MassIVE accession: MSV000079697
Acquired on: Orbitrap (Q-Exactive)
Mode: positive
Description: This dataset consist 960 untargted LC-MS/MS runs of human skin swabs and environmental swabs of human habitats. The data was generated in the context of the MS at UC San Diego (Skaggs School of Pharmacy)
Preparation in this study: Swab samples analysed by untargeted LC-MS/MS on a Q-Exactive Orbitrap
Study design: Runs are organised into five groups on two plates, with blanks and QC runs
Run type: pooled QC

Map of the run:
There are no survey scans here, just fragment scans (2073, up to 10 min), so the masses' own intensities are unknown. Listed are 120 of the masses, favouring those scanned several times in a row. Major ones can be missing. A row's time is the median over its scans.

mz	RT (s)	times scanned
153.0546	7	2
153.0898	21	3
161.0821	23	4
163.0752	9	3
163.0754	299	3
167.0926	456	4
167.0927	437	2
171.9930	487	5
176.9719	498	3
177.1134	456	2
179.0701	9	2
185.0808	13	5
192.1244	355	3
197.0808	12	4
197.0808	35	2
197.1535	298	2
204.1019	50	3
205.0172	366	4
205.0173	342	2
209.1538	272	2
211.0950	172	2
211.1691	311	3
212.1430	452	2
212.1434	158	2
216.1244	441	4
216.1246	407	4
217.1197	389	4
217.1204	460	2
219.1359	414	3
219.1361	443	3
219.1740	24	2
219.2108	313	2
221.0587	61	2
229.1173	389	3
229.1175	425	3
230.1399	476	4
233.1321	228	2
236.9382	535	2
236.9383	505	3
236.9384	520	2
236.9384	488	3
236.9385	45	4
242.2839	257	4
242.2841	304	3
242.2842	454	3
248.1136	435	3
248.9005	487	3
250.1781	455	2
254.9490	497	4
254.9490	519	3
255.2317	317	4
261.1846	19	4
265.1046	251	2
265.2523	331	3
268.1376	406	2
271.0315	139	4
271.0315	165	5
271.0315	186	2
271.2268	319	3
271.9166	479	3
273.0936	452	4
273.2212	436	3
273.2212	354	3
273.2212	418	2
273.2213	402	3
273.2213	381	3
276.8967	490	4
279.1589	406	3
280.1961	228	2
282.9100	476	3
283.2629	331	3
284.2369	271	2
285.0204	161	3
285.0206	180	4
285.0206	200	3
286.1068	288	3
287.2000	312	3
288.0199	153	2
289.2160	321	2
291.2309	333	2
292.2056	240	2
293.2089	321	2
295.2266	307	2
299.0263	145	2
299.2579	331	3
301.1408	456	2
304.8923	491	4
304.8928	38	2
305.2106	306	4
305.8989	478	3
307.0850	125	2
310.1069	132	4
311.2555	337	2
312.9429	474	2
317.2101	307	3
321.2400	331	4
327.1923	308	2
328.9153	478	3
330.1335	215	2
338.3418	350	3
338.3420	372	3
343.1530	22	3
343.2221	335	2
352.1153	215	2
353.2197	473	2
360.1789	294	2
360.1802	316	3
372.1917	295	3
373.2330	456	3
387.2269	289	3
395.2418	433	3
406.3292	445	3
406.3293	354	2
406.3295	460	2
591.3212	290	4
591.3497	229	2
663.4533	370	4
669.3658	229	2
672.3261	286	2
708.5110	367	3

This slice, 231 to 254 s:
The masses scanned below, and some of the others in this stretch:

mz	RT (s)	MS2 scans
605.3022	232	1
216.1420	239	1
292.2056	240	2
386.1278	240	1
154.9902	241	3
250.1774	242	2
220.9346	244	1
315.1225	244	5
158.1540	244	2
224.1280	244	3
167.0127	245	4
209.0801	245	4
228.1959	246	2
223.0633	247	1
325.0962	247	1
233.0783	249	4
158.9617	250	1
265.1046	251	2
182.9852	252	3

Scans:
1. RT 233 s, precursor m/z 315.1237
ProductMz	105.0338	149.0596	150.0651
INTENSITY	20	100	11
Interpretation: Likely Diethylene glycol dibenzoate, O=C(OCCOCCOC(=O)c1ccccc1)c1ccccc1 or a close isomer (C18H18O5, [M+H]+). (p = 0.89).
Chance of each structure for C18H18O5 [M+H]+: Diethylene glycol dibenzoate, O=C(OCCOCCOC(=O)c1ccccc1)c1ccccc1 (0.42) | not listed (0.58)
Peaks: m/z 105.0338 C7H5O+ | m/z 149.0596 C9H9O2+

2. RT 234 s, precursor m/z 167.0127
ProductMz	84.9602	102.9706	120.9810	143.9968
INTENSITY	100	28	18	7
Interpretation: Reads as inorganic or metal-containing ion. (p = 0.80)

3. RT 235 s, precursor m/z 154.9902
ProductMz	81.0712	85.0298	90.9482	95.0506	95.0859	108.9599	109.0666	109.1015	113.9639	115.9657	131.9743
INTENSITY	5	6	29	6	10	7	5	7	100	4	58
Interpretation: Reads as iron adduct ion (FeC4H7N2O+). (p = 0.92)

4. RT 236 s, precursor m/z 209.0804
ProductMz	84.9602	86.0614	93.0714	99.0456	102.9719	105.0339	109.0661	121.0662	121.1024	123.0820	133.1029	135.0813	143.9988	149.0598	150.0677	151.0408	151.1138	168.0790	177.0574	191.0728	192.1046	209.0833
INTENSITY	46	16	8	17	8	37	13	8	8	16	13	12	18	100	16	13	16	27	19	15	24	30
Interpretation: Likely formula C11H12O4 ([M+H]+, ion C11H13O4+).

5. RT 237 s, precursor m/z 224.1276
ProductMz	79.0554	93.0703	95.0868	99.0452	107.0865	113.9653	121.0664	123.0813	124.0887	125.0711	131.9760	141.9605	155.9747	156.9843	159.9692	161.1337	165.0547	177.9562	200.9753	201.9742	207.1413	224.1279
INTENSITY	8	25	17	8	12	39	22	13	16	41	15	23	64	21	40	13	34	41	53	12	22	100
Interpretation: Ion formula probably C12H18NO3+. This ion alone may not settle the call. Much of the strong signal is not assigned to this ion.

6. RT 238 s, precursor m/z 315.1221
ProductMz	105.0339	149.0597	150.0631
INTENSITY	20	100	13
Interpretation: Likely Diethylene glycol dibenzoate, O=C(OCCOCCOC(=O)c1ccccc1)c1ccccc1 or a close isomer (C18H18O5, [M+H]+). (p = 0.89).
Chance of each structure for C18H18O5 [M+H]+: Diethylene glycol dibenzoate, O=C(OCCOCCOC(=O)c1ccccc1)c1ccccc1 (0.42) | not listed (0.58)
Peaks: m/z 105.0339 C7H5O+ | m/z 149.0597 C9H9O2+

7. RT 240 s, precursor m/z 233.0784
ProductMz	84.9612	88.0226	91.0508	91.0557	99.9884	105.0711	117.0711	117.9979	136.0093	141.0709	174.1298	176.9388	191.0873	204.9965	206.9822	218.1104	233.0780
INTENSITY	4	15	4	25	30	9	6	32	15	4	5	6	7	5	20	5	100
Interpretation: The ion is C11H14NaO4+. This ion alone may not settle the call.

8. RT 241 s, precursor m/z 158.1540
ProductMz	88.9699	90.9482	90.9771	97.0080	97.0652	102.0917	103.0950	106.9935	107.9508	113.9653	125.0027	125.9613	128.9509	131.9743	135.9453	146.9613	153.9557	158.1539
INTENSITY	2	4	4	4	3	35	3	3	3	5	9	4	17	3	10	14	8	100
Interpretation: Ion formula probably C9H20NO+.

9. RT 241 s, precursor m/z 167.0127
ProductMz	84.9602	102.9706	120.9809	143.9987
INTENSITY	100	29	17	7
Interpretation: Reads as inorganic or metal-containing ion. (p = 0.80)

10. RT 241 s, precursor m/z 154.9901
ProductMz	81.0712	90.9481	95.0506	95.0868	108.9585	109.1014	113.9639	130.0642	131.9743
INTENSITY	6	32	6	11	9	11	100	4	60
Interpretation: Reads as iron adduct ion (FeC4H7N2O+). (p = 0.92)

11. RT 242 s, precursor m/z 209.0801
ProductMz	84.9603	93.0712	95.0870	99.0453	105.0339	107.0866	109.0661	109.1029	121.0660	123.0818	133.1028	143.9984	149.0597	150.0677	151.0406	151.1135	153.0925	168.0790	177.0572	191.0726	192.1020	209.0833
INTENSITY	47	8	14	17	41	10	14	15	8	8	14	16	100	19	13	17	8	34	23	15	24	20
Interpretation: Likely formula C11H12O4 ([M+H]+, ion C11H13O4+).

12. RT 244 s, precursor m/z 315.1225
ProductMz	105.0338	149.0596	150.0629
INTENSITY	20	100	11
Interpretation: Likely Diethylene glycol dibenzoate, O=C(OCCOCCOC(=O)c1ccccc1)c1ccccc1 or a close isomer (C18H18O5, [M+H]+). (p = 0.89).
Chance of each structure for C18H18O5 [M+H]+: Diethylene glycol dibenzoate, O=C(OCCOCCOC(=O)c1ccccc1)c1ccccc1 (0.42) | not listed (0.58)
Peaks: m/z 105.0338 C7H5O+ | m/z 149.0596 C9H9O2+

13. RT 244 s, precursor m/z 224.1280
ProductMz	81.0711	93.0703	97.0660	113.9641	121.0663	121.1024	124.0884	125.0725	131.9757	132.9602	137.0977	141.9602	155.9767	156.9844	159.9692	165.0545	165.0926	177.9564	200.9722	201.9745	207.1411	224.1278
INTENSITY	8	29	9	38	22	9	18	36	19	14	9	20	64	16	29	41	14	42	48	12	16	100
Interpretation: The ion is C12H18NO3+. This ion alone may not settle the call. Much of the strong signal is not assigned to this ion.

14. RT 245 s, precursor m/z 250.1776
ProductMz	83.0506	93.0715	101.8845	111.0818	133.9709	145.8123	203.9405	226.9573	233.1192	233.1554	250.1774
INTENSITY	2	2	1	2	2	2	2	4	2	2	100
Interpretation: The ion is C13H25NNaO2+. This ion alone may not settle the call.

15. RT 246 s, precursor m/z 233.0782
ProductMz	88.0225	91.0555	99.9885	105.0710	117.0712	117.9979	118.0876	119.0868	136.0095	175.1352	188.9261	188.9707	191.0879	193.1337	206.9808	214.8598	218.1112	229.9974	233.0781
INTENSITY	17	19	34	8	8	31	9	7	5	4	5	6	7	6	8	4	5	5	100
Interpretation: The ion is C11H14NaO4+. This ion alone may not settle the call.

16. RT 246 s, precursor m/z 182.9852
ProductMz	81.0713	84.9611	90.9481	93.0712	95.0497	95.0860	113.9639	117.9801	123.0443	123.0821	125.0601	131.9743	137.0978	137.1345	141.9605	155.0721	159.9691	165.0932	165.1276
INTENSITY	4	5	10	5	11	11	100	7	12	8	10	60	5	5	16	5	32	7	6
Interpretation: Reads as iron adduct ion (FeC5H7N2O2+). This scan alone may not settle the call. (p = 0.92)

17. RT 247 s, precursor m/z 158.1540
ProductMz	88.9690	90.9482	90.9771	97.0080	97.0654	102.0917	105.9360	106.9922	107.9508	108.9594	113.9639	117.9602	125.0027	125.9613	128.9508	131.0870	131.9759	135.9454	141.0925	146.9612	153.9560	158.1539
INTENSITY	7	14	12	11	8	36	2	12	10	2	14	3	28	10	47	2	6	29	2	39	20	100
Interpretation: Ion formula probably C9H20NO+. Much of the strong signal is not assigned to this ion.

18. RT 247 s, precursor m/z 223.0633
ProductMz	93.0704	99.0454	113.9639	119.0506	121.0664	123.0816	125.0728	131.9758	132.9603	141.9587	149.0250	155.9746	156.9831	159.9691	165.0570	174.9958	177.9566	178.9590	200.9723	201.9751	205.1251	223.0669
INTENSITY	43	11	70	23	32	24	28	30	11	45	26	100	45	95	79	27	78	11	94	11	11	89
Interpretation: Reads as inorganic or metal-containing ion. This scan alone may not settle the call. (p = 0.78)

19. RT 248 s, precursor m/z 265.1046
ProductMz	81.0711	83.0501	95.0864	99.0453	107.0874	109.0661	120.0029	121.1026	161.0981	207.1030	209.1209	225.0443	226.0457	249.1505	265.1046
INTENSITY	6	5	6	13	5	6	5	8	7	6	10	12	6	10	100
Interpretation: Ion formula probably C12H18NaO5+. This scan alone may not settle the call.

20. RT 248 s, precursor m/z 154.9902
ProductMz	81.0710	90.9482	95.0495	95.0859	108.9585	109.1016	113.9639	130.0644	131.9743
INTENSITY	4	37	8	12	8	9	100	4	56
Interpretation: Reads as iron adduct ion (FeC4H7N2O+). (p = 0.92)

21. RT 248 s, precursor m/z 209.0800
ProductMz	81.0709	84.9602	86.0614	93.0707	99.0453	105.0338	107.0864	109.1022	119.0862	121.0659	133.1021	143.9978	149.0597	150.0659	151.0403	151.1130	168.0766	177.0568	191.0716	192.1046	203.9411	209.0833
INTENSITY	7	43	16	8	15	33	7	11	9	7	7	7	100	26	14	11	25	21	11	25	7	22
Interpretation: Likely formula C11H12O4 ([M+H]+, ion C11H13O4+).

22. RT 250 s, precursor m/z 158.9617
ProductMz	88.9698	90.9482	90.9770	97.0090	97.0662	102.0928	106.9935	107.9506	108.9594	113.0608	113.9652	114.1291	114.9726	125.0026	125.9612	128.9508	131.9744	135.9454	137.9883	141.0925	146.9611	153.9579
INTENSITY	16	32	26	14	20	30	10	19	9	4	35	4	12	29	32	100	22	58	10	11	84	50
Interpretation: Reads as salt cluster ion. (p = 0.80)

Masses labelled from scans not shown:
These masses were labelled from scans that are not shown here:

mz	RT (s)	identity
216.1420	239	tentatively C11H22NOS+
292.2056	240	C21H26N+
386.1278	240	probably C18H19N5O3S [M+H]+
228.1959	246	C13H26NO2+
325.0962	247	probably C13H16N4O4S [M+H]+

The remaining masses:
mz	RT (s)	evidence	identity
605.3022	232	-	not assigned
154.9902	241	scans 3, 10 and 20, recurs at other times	probably an iron adduct ion (perhaps background, or a peak's tail)
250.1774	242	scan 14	probably C13H25NNaO2+
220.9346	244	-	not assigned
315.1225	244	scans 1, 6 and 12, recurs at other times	likely Diethylene glycol dibenzoate or an isomer, C18H18O5 [M+H]+, usually a lab contaminant (perhaps background, or a peak's tail)
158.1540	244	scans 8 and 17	tentatively C9H20NO+
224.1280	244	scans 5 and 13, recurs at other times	tentatively C12H18NO3+ (the spectrum may be mixed) (perhaps background, or a peak's tail)
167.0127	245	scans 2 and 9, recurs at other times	probably an inorganic or metal-containing ion (perhaps background, or a peak's tail)
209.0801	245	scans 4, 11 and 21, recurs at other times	probably C11H12O4 [M+H]+ (perhaps background, or a peak's tail)
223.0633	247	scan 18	probably an inorganic or metal-containing ion
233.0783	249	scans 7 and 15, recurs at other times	probably C11H14NaO4+ (perhaps background, or a peak's tail)
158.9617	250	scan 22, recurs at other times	probably a salt cluster ion (perhaps background, or a peak's tail)
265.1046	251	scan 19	tentatively C12H18NaO5+
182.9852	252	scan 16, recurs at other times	probably an iron adduct ion (perhaps background, or a peak's tail)